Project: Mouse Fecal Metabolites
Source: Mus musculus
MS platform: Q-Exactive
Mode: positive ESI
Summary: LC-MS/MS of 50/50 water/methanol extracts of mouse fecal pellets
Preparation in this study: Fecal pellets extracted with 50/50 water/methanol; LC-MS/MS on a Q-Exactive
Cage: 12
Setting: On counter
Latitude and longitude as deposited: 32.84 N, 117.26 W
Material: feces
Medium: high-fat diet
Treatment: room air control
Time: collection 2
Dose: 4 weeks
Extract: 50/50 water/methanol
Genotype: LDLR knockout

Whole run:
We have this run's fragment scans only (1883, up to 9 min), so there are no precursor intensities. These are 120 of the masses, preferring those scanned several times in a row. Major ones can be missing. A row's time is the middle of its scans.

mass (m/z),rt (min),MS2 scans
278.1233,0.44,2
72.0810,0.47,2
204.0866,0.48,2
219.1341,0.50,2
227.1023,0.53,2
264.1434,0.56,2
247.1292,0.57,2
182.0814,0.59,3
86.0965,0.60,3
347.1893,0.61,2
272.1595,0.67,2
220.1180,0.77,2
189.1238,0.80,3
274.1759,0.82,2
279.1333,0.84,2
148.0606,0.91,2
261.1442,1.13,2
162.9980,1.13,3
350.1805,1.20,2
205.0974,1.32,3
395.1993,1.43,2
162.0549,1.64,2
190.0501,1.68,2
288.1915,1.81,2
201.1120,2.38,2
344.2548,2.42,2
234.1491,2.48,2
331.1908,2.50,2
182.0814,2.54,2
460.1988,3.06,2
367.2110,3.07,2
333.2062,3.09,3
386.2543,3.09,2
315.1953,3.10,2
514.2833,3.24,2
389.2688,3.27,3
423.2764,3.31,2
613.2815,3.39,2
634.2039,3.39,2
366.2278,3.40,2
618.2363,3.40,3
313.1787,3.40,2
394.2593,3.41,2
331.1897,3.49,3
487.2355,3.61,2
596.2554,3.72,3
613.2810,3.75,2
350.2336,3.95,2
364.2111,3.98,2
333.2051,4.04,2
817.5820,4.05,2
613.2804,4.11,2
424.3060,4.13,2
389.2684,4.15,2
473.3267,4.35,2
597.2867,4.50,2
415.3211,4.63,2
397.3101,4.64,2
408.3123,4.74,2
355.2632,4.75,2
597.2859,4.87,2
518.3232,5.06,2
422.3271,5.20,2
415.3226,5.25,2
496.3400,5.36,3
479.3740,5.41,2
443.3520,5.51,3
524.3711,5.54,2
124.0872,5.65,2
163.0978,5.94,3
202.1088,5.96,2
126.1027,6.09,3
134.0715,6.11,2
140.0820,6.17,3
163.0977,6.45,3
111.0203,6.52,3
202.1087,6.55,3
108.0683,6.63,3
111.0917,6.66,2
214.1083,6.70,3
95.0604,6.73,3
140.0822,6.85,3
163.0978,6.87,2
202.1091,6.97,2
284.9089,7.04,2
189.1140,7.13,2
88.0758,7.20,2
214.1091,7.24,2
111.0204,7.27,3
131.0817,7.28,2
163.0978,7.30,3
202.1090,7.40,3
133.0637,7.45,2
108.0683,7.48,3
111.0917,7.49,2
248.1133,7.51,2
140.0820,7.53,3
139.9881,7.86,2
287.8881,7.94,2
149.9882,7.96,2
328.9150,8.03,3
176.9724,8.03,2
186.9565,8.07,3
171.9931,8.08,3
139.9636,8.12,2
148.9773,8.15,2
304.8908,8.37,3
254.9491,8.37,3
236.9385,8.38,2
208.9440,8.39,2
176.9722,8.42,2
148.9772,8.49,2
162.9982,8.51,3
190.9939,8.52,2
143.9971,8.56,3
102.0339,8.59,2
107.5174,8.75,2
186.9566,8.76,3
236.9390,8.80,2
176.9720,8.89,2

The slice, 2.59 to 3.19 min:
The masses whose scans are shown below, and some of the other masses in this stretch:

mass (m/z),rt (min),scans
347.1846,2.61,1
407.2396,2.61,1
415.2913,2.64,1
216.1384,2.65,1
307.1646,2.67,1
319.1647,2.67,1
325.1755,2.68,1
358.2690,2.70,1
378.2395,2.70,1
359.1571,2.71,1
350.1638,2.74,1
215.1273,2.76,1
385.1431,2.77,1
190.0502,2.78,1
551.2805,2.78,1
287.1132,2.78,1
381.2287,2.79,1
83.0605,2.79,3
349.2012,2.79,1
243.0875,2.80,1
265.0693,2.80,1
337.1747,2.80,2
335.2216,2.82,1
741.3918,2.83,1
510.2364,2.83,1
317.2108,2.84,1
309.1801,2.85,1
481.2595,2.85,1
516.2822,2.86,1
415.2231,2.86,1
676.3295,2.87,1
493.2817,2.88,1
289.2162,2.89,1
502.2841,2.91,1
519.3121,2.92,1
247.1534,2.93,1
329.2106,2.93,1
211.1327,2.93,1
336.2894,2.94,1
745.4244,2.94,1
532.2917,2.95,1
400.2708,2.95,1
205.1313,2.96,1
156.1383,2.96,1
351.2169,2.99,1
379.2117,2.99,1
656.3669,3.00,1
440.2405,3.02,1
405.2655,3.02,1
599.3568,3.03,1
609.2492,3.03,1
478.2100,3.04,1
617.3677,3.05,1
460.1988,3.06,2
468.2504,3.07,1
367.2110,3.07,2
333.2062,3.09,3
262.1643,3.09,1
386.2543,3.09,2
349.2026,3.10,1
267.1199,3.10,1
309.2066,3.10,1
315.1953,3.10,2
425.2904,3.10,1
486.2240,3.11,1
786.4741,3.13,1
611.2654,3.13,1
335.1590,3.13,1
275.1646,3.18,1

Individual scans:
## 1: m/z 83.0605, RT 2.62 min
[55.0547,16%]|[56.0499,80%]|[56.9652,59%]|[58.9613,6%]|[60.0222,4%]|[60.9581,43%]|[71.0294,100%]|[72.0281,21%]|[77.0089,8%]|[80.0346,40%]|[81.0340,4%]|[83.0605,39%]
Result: The ion is C4H7N2+. This scan alone may not settle the call. Much of the strong signal is not assigned to this ion.

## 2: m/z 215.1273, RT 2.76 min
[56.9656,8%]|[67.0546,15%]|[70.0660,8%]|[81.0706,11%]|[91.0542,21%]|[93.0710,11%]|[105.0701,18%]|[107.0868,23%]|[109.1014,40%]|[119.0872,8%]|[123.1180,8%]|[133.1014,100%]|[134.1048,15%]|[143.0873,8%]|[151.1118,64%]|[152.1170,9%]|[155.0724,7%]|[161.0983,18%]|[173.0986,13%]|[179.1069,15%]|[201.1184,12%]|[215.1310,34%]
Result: Tentatively the lipid FA 11:2;O2 (C11H18O4, [M+H]+). Confidence 0.65.
Peaks:
- 67.0546 C5H7+
- 81.0706 C6H9+
- 91.0542 C7H7+
- 93.0710 C7H9+
- 105.0701 C8H9+
- 109.1014 C8H13+
- 133.1014 C10H13+
- 151.1118 C10H15O+
- 179.1069 C11H15O2+

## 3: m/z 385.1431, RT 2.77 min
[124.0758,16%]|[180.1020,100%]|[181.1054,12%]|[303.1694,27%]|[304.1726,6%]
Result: Tentative formulas, best first: C17H25N2O6S+, score 0.33.

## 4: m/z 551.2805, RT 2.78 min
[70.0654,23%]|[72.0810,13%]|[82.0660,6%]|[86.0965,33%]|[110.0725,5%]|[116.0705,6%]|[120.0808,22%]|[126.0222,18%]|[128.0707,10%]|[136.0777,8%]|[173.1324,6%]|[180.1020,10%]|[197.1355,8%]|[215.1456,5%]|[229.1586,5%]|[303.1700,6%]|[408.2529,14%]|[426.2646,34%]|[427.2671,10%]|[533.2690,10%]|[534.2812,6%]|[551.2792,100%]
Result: Neutral losses: H2O to 533.2690. Low-mass fragments fit 173.1324 C13H17+, 120.0808 C8H10N+, 116.0705 C5H10NO2+, 86.0965 C5H12N+, 82.0660 C5H8N+, 72.0810 C4H10N+, 70.0654 C4H8N+. Commonly read as 120.0808 (phenylalanine immonium), 86.0965 (leucine or isoleucine immonium), 70.0654 (proline immonium), though other structures fit.

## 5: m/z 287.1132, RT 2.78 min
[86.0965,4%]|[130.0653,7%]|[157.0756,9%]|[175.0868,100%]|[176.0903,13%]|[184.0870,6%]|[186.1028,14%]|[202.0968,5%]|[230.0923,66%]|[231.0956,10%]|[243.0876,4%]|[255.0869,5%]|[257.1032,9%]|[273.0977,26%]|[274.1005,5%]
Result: Best ion formula, uncertain: C14H15N4O3+. Confidence 0.88.
Peaks:
- 130.0653 C9H8N+
- 157.0756 C10H9N2+
- 175.0868 C10H11N2O+
- 184.0870 C11H10N3+
- 186.1028 C11H12N3+
- 202.0968 C11H12N3O+
- 230.0923 C12H12N3O2+
- 243.0876 C12H11N4O2+
- 255.0869 C13H11N4O2+
- 257.1032 C13H13N4O2+
- 273.0977 C13H13N4O3+

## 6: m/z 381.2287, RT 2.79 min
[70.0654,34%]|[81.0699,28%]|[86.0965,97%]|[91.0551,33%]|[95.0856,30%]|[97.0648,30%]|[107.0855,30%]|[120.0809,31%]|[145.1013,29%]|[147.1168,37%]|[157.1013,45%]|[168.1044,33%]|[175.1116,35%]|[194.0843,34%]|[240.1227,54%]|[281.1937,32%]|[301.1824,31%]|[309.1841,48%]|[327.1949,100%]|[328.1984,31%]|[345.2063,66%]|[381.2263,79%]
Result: Tentative formulas, best first: C22H29N4O2+, score 0.16. Neutral losses: 2 H2O to 345.2063. Low-mass fragments fit 157.1013 C12H13+, 147.1168 C11H15+, 145.1013 C11H13+, 120.0809 C8H10N+, 107.0855 C8H11+, 95.0856 C7H11+, 91.0551 C7H7+, 86.0965 C5H12N+, 81.0699 C6H9+, 70.0654 C4H8N+. Commonly read as 120.0809 (phenylalanine immonium), 91.0551 (benzyl or tropylium), 86.0965 (leucine or isoleucine immonium), though other structures fit.

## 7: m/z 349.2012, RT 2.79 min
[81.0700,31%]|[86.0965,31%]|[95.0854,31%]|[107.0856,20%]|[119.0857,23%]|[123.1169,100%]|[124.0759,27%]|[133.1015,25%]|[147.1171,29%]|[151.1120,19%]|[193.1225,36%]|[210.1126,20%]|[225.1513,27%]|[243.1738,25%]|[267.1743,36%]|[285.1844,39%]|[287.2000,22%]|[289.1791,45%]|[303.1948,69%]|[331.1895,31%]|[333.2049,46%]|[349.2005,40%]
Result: Neutral losses: H2O to 331.1895, CH2O2 to 303.1948, C2H4O2 to 289.1791, CH2O2 + H2O to 285.1844. Low-mass fragments fit 147.1171 C11H15+, 133.1015 C10H13+, 123.1169 C9H15+, 119.0857 C9H11+, 107.0856 C8H11+, 95.0854 C7H11+, 86.0965 C5H12N+, 81.0700 C6H9+. Commonly read as 86.0965 (leucine or isoleucine immonium), though other structures fit.

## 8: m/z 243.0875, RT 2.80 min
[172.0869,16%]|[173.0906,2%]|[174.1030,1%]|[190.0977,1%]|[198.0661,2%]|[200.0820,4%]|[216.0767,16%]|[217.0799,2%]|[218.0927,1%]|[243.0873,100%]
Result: Putatively lumichrome (C12H10N4O2, [M+H]+): Cc1cc2nc3[nH]c(=O)[nH]c(=O)c3nc2cc1C. Class: Pteridines and derivatives.
Peaks:
- 172.0869 C10H10N3+
- 198.0661 C11H8N3O+
- 200.0820 C11H10N3O+
- 216.0767 C11H10N3O2+
- 243.0873 C12H11N4O2+ (precursor)

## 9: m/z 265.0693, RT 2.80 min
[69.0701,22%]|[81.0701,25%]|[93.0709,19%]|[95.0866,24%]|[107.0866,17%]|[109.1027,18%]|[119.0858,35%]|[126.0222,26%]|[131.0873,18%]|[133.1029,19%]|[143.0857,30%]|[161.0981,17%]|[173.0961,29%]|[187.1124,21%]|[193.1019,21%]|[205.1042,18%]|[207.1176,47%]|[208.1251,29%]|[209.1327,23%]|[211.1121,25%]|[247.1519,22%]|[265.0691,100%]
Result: Appears at about the same time as scan 8, and together they fit one molecule, C12H10N4O2, as [M+H]+ there and [M+Na]+ here. So this ion is probably C12H10N4NaO2+.

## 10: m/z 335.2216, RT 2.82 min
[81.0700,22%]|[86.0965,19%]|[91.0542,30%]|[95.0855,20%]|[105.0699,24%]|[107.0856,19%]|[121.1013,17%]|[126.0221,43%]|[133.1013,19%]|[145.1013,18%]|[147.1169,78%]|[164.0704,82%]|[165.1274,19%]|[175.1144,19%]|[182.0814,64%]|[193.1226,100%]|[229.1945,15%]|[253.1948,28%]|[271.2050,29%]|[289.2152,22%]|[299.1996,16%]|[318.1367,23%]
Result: Neutral losses: 2 H2O to 299.1996, CH2O2 to 289.2152, CH2O2 + H2O to 271.2050. Low-mass fragments fit 147.1169 C11H15+, 145.1013 C11H13+, 133.1013 C10H13+, 121.1013 C9H13+, 107.0856 C8H11+, 105.0699 C8H9+, 95.0855 C7H11+, 91.0542 C7H7+, 86.0965 C5H12N+, 81.0700 C6H9+. Commonly read as 91.0542 (benzyl or tropylium), 86.0965 (leucine or isoleucine immonium), though other structures fit.

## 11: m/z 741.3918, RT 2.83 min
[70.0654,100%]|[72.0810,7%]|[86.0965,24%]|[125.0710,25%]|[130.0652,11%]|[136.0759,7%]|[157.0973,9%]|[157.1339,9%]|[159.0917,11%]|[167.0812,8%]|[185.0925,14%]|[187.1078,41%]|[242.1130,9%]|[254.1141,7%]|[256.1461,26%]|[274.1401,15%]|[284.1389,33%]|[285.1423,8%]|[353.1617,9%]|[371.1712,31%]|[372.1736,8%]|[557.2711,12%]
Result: Likely formula C36H52N8O9 ([M+H]+, ion C36H53N8O9+). Confidence 0.98. Likely class: Polypeptides.
Peaks:
- 70.0654 C4H8N+
- 72.0810 C4H10N+
- 86.0965 C5H12N+
- 125.0710 C6H9N2O+
- 130.0652 C9H8N+
- 136.0759 C8H10NO+
- 157.0973 C7H13N2O2+
- 157.1339 C8H17N2O+
- 159.0917 C10H11N2+
- 167.0812 C8H11N2O2+
- 185.0925 C8H13N2O3+
- 187.1078 C8H15N2O3+
- 242.1130 C10H16N3O4+
- 284.1389 C16H18N3O2+

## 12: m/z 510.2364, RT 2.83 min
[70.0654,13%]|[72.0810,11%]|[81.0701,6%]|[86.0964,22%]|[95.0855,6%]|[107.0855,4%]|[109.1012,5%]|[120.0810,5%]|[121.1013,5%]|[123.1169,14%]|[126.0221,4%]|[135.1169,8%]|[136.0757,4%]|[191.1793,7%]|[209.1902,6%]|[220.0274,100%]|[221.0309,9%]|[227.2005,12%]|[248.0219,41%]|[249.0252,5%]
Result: Tentative formulas, best first: C22H40NO10S+, score 0.22. Low-mass fragments fit 135.1169 C10H15+, 123.1169 C9H15+, 109.1012 C8H13+, 95.0855 C7H11+, 86.0964 C5H12N+, 81.0701 C6H9+, 72.0810 C4H10N+, 70.0654 C4H8N+. Commonly read as 86.0964 (leucine or isoleucine immonium), though other structures fit.

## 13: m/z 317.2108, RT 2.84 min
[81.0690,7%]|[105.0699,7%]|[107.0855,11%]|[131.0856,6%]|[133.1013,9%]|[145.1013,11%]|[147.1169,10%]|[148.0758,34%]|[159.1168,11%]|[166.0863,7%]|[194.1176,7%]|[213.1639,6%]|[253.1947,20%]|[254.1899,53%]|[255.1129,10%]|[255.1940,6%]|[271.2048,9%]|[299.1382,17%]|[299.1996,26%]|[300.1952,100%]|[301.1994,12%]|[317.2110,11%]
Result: The ion is C20H29O3+. Much of the strong signal is not assigned to this ion.

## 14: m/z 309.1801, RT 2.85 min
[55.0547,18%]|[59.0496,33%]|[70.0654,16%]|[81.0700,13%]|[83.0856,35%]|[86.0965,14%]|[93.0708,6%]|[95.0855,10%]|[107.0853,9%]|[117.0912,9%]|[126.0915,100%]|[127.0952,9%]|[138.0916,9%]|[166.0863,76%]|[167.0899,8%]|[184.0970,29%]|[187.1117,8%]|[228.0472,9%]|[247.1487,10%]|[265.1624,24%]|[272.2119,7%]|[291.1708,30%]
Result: Tentative formulas, best first: C16H25N2O4+, score 0.89. If right, neutral C16H24N2O4, [M+H]+. Assuming C16H25N2O4+: assigned ions: 291.1708 C16H23N2O3+, 187.1117 C13H15O+, 184.0970 C9H14NO3+, 166.0863 C9H12NO2+, 138.0916 C8H12NO+, 126.0915 C7H12NO+, 117.0912 C6H13O2+, 107.0853 C8H11+, 95.0855 C7H11+, 93.0708 C7H9+, 86.0965 C5H12N+, 83.0856 C6H11+, 81.0700 C6H9+, 70.0654 C4H8N+, 59.0496 C3H7O+, 55.0547 C4H7+. Neutral losses: H2O to 291.1708.

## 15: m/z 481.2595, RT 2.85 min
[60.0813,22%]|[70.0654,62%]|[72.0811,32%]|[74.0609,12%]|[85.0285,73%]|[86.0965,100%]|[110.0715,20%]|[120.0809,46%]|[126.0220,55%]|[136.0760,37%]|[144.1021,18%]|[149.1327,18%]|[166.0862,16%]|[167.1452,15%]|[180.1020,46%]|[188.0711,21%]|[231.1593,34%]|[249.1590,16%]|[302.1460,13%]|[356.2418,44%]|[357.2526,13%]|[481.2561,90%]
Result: Likely formula C21H40N2O8S ([M+H]+, ion C21H41N2O8S+). Confidence 0.91. Likely class: Fatty Acyls.
Peaks:
- 60.0813 C3H10N+
- 70.0654 C4H8N+
- 72.0811 C4H10N+
- 74.0609 C3H8NO+
- 85.0285 C4H5O2+
- 86.0965 C5H12N+
- 120.0809 C8H10N+
- 126.0220 C2H8NO3S+
- 136.0760 C8H10NO+
- 144.1021 C7H14NO2+
- 149.1327 C11H17+
- 166.0862 C9H12NO2+
- 180.1020 C10H14NO2+
- 188.0711 C11H10NO2+
- 231.1593 C12H23O4+
- 249.1590 C14H21N2O2+
- 302.1460 C13H22N2O6+•
- 356.2418 C19H34NO5+
- 481.2561 C21H41N2O8S+ (precursor)
Structure candidates for C21H40N2O8S [M+H]+, most likely first:
- 0.21 C[N+](C)(C)CC(CC(=O)[O-])OC(=O)CCCCCCCCCCC(=O)NCCS(=O)(=O)O (in silico)
- 0.79 not listed

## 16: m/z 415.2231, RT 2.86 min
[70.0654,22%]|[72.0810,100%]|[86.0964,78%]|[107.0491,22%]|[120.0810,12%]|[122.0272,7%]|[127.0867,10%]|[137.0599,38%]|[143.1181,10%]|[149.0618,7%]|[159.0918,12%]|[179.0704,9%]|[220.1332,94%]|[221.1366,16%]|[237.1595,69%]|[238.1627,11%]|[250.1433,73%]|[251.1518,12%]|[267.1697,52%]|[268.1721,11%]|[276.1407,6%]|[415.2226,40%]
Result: Likely formula C23H30N2O5 ([M+H]+, ion C23H31N2O5+). This scan alone may not settle the call. Confidence 0.85.
Peaks:
- 70.0654 C4H8N+
- 72.0810 C4H10N+
- 86.0964 C5H12N+
- 107.0491 C7H7O+
- 120.0810 C8H10N+
- 127.0867 C6H11N2O+
- 137.0599 C8H9O2+
- 143.1181 C7H15N2O+
- 159.0918 C10H11N2+
- 179.0704 C10H11O3+
- 220.1332 C13H18NO2+
- 237.1595 C13H21N2O2+
- 250.1433 C14H20NO3+
- 251.1518 C14H21NO3+•
- 267.1697 C14H23N2O3+
- 415.2226 C23H31N2O5+ (precursor)
Structure candidates for C23H30N2O5 [M+H]+, most likely first:
- 0.17 COc1cc(CCC(=O)NCCCCNC(=O)CCc2ccc(O)cc2)ccc1O (in silico)
- 0.83 not listed

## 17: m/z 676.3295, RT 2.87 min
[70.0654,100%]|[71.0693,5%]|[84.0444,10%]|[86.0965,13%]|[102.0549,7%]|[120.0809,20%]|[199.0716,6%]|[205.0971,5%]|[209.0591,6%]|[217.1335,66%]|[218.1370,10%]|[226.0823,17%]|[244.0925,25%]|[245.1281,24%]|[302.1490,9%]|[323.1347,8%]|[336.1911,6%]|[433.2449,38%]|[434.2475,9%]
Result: Likely formula C31H45N7O10 ([M+H]+, ion C31H46N7O10+). Confidence 0.97. Likely class: Polypeptides.
Peaks:
- 70.0654 C4H8N+
- 84.0444 C4H6NO+
- 86.0965 C5H12N+
- 102.0549 C4H8NO2+
- 120.0809 C8H10N+
- 205.0971 C11H13N2O2+
- 209.0591 C14H9O2+
- 217.1335 C13H17N2O+
- 244.0925 C9H14N3O5+
- 245.1281 C14H17N2O2+
- 302.1490 C16H20N3O3+

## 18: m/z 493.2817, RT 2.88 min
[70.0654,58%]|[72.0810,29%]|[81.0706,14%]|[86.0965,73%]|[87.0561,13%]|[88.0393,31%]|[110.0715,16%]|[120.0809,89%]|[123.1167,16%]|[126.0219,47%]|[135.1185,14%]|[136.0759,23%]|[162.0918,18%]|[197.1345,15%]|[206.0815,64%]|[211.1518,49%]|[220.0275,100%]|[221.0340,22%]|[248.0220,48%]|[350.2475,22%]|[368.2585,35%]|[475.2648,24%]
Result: Low-mass fragments fit 123.1167 C9H15+, 120.0809 C8H10N+, 88.0393 C3H6NO2+, 87.0561 C3H7N2O+, 86.0965 C5H12N+, 81.0706 C6H9+, 72.0810 C4H10N+, 70.0654 C4H8N+. Commonly read as 120.0809 (phenylalanine immonium), 86.0965 (leucine or isoleucine immonium), 70.0654 (proline immonium), though other structures fit.

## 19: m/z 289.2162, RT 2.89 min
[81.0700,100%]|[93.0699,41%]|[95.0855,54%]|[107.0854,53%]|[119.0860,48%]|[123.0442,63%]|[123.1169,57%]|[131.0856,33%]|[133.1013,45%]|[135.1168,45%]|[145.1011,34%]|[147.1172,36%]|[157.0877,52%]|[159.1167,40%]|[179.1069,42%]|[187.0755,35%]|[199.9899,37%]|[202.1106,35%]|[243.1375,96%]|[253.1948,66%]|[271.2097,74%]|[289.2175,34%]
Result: Neutral losses: 2 H2O to 253.1948. Low-mass fragments fit 159.1167 C12H15+, 147.1172 C11H15+, 145.1011 C11H13+, 135.1168 C10H15+, 133.1013 C10H13+, 131.0856 C10H11+, 123.1169 C9H15+, 119.0860 C9H11+, 107.0854 C8H11+, 95.0855 C7H11+, 93.0699 C7H9+, 81.0700 C6H9+.

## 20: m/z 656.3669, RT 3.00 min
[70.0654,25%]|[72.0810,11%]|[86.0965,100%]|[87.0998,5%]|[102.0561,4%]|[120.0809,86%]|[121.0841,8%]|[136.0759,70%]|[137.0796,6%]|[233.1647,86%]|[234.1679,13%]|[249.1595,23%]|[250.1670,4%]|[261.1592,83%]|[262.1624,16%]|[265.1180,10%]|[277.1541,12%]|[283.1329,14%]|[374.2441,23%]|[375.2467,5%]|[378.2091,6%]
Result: Likely formula C34H49N5O8 ([M+H]+, ion C34H50N5O8+). Confidence 0.98.
Peaks:
- 70.0654 C4H8N+
- 72.0810 C4H10N+
- 86.0965 C5H12N+
- 102.0561 C4H8NO2+
- 120.0809 C8H10N+
- 136.0759 C8H10NO+
- 233.1647 C14H21N2O+
- 249.1595 C14H21N2O2+
- 250.1670 C12H20N5O+
- 261.1592 C15H21N2O2+
- 265.1180 C13H17N2O4+
- 277.1541 C15H21N2O3+
- 283.1329 C18H19O3+
- 374.2441 C21H32N3O3+
- 378.2091 C24H28NO3+
Structure candidates for C34H49N5O8 [M+H]+, most likely first:
- 0.11 CC(C)CC(NC(=O)C(N)Cc1ccccc1)C(=O)NC(CC(C)C)C(=O)NC(Cc1ccc(O)cc1)C(=O)NC(C(=O)O)C(C)O (in silico)
- 0.89 not listed

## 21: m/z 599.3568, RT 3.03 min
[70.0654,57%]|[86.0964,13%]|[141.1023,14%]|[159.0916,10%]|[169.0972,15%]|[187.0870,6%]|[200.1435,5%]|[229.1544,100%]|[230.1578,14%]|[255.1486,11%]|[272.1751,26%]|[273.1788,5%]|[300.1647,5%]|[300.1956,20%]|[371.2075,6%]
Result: Likely formula C31H46N6O6 ([M+H]+, ion C31H47N6O6+). Confidence 0.98. Likely class: Polypeptides.
Peaks:
- 70.0654 C4H8N+
- 86.0964 C5H12N+
- 141.1023 C7H13N2O+
- 159.0916 C10H11N2+
- 169.0972 C8H13N2O2+
- 187.0870 C11H11N2O+
- 200.1435 C14H18N+
- 229.1544 C11H21N2O3+
- 255.1486 C16H19N2O+
- 272.1751 C16H22N3O+
- 300.1956 C19H26NO2+
- 371.2075 C20H27N4O3+

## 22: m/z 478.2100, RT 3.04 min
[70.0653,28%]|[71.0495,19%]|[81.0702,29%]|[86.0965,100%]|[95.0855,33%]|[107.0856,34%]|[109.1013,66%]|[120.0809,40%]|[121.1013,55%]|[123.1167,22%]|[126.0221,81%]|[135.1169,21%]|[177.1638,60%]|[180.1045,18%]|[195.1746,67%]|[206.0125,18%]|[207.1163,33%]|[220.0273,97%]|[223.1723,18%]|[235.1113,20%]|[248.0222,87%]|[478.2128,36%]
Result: Tentative formulas, best first: C21H36NO9S+, score 0.28. Low-mass fragments fit 135.1169 C10H15+, 123.1167 C9H15+, 121.1013 C9H13+, 120.0809 C8H10N+, 109.1013 C8H13+, 107.0856 C8H11+, 95.0855 C7H11+, 86.0965 C5H12N+, 81.0702 C6H9+, 71.0495 C4H7O+, 70.0653 C4H8N+. Commonly read as 120.0809 (phenylalanine immonium), 86.0965 (leucine or isoleucine immonium), 70.0653 (proline immonium), though other structures fit.

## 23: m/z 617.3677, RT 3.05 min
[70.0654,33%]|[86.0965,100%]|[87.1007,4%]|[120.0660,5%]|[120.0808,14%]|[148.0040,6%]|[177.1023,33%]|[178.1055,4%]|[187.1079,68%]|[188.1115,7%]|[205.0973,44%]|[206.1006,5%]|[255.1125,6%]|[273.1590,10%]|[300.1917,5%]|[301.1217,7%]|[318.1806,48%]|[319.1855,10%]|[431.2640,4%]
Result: Likely formula C31H48N6O7 ([M+H]+, ion C31H49N6O7+). Confidence 0.95. Likely class: Polypeptides.
Peaks:
- 70.0654 C4H8N+
- 86.0965 C5H12N+
- 120.0660 C4H10NO3+
- 120.0808 C8H10N+
- 177.1023 C10H13N2O+
- 187.1079 C8H15N2O3+
- 205.0973 C11H13N2O2+
- 255.1125 C15H15N2O2+
- 273.1590 C16H21N2O2+
- 300.1917 C14H26N3O4+
- 318.1806 C17H24N3O3+

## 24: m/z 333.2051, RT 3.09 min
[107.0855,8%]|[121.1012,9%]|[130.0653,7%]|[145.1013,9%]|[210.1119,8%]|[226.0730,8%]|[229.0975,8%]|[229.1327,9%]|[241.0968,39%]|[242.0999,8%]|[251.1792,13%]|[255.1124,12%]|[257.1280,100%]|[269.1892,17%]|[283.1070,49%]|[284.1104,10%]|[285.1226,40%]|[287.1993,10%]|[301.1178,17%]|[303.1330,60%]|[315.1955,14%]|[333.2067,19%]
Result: Best ion formula, uncertain: C20H29O4+. Much of the strong signal is not assigned to this ion.

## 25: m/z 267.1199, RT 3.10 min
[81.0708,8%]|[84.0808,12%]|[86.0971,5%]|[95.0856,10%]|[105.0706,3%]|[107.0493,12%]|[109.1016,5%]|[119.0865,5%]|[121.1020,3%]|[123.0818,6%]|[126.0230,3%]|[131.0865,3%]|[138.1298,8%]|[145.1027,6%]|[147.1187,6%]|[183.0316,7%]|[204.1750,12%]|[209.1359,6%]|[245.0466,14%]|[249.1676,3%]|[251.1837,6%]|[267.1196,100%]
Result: Low-mass fragments fit 131.0865 C10H11+, 121.1020 C9H13+, 109.1016 C8H13+, 105.0706 C8H9+, 95.0856 C7H11+, 84.0808 C5H10N+, 81.0708 C6H9+. Commonly read as 84.0808 (lysine or pipecolate immonium), though other structures fit.

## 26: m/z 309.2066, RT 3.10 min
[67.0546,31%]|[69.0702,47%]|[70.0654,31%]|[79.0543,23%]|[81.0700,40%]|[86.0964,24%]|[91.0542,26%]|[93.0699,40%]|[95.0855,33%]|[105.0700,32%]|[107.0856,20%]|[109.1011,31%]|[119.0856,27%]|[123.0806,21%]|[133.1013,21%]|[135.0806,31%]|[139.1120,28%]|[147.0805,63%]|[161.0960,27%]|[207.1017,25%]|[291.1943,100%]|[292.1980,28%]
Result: Low-mass fragments fit 133.1013 C10H13+, 119.0856 C9H11+, 109.1011 C8H13+, 107.0856 C8H11+, 105.0700 C8H9+, 95.0855 C7H11+, 93.0699 C7H9+, 91.0542 C7H7+, 86.0964 C5H12N+, 81.0700 C6H9+, 79.0543 C6H7+, 70.0654 C4H8N+, 69.0702 C5H9+, 67.0546 C5H7+. Commonly read as 91.0542 (benzyl or tropylium), 86.0964 (leucine or isoleucine immonium), 70.0654 (proline immonium), though other structures fit.

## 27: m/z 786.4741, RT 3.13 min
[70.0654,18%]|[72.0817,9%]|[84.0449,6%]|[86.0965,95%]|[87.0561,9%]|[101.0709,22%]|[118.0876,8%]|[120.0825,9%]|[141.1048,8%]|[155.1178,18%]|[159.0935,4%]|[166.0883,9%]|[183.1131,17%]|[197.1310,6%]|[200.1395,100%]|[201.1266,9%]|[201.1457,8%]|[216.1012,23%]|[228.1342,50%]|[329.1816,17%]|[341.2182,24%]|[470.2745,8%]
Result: Likely formula C35H63N9O11 ([M+H]+, ion C35H64N9O11+). Confidence 0.90. Likely class: Carboxylic acids and derivatives.
Peaks:
- 70.0654 C4H8N+
- 72.0817 C4H10N+
- 84.0449 C4H6NO+
- 86.0965 C5H12N+
- 87.0561 C3H7N2O+
- 101.0709 C4H9N2O+
- 155.1178 C8H15N2O+
- 183.1131 C9H15N2O2+
- 200.1395 C9H18N3O2+
- 201.1266 C14H17O+
- 216.1012 C13H14NO2+
- 228.1342 C10H18N3O3+

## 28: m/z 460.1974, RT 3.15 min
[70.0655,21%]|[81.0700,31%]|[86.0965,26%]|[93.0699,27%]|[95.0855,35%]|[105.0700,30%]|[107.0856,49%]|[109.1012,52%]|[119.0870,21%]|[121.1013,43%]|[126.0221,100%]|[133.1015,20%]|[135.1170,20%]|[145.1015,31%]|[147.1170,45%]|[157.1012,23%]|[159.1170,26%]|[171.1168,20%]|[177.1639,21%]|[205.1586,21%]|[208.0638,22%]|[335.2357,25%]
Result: Low-mass fragments fit 171.1168 C13H15+, 159.1170 C12H15+, 157.1012 C12H13+, 147.1170 C11H15+, 145.1015 C11H13+, 135.1170 C10H15+, 133.1015 C10H13+, 121.1013 C9H13+, 109.1012 C8H13+, 107.0856 C8H11+, 105.0700 C8H9+, 95.0855 C7H11+, 93.0699 C7H9+, 86.0965 C5H12N+, 81.0700 C6H9+, 70.0655 C4H8N+. Commonly read as 86.0965 (leucine or isoleucine immonium), 70.0655 (proline immonium), though other structures fit.

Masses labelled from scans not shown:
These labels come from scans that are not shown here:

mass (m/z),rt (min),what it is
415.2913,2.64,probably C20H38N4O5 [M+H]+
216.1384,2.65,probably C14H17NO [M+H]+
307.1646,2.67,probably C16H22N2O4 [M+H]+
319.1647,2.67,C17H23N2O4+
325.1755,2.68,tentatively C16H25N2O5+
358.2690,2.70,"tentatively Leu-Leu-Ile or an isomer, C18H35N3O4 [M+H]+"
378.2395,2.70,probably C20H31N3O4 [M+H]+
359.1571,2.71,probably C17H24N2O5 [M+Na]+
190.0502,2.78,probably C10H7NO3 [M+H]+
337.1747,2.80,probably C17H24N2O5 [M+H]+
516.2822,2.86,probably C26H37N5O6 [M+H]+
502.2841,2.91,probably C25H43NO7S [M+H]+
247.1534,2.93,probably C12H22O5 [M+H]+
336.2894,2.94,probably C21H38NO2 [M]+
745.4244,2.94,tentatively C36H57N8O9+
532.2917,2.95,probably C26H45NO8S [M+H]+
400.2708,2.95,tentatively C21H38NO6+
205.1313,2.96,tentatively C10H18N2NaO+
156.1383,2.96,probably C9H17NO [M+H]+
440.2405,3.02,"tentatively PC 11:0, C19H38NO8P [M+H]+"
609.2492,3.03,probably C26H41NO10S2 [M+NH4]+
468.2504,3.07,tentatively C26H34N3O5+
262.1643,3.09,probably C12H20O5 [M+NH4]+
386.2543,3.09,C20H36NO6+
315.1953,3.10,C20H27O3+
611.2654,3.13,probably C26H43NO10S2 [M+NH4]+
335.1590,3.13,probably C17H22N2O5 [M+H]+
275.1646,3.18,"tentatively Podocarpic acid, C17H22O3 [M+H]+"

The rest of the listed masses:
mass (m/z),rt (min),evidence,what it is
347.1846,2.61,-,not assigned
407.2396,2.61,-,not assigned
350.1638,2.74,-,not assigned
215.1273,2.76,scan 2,"tentatively FA 11:2;O2, C11H18O4 [M+H]+"
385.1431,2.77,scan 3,not assigned
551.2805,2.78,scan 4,not assigned
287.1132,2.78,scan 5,tentatively C14H15N4O3+
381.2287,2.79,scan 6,not assigned
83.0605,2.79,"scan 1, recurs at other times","probably C4H7N2+ (the spectrum may be mixed) (perhaps background, or a peak's tail)"
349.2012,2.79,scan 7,not assigned
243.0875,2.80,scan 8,"putatively lumichrome, C12H10N4O2 [M+H]+"
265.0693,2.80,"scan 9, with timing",probably [M+Na]+ of the molecule that gives 243.0875 (putatively lumichrome)
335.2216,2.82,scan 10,not assigned
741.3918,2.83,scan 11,probably C36H52N8O9 [M+H]+
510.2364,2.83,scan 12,not assigned
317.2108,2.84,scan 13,probably C20H29O3+ (the spectrum may be mixed)
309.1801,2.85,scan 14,not assigned
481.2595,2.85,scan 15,probably C21H40N2O8S [M+H]+
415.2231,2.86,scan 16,probably C23H30N2O5 [M+H]+
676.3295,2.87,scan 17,probably C31H45N7O10 [M+H]+
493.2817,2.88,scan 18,not assigned
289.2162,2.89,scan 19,not assigned
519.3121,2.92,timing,probably [M+NH4]+ of the molecule that gives 502.2841 (C25H43NO7S)
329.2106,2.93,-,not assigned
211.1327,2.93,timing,probably [M+H-2H2O]+ of the molecule that gives 247.1534 (C12H22O5)
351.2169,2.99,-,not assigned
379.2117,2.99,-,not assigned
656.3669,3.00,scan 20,probably C34H49N5O8 [M+H]+
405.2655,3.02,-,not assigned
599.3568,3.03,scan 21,probably C31H46N6O6 [M+H]+
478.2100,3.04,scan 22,not assigned
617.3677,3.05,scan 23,probably C31H48N6O7 [M+H]+
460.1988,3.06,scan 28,not assigned
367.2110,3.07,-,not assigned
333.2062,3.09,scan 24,tentatively C20H29O4+ (the spectrum may be mixed)
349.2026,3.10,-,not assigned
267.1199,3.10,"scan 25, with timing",probably [M+Na]+ of the molecule that gives 262.1643 (C12H20O5)
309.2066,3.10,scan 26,not assigned
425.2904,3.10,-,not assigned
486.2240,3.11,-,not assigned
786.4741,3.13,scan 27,probably C35H63N9O11 [M+H]+

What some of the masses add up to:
- At 2.80 min, 2 masses probably come from one molecule, putatively lumichrome (C12H10N4O2): 243.0875 [M+H]+ and 265.0693 [M+Na]+.
- At 2.91 min, 2 masses probably come from one molecule, C25H43NO7S: 502.2841 [M+H]+ and 519.3121 [M+NH4]+.
- At 2.93 min, 2 masses probably come from one molecule, C12H22O5: 247.1534 [M+H]+ and 211.1327 [M+H-2H2O]+.
- At 3.09 min, 2 masses probably come from one molecule, C12H20O5: 262.1643 [M+NH4]+ and 267.1199 [M+Na]+.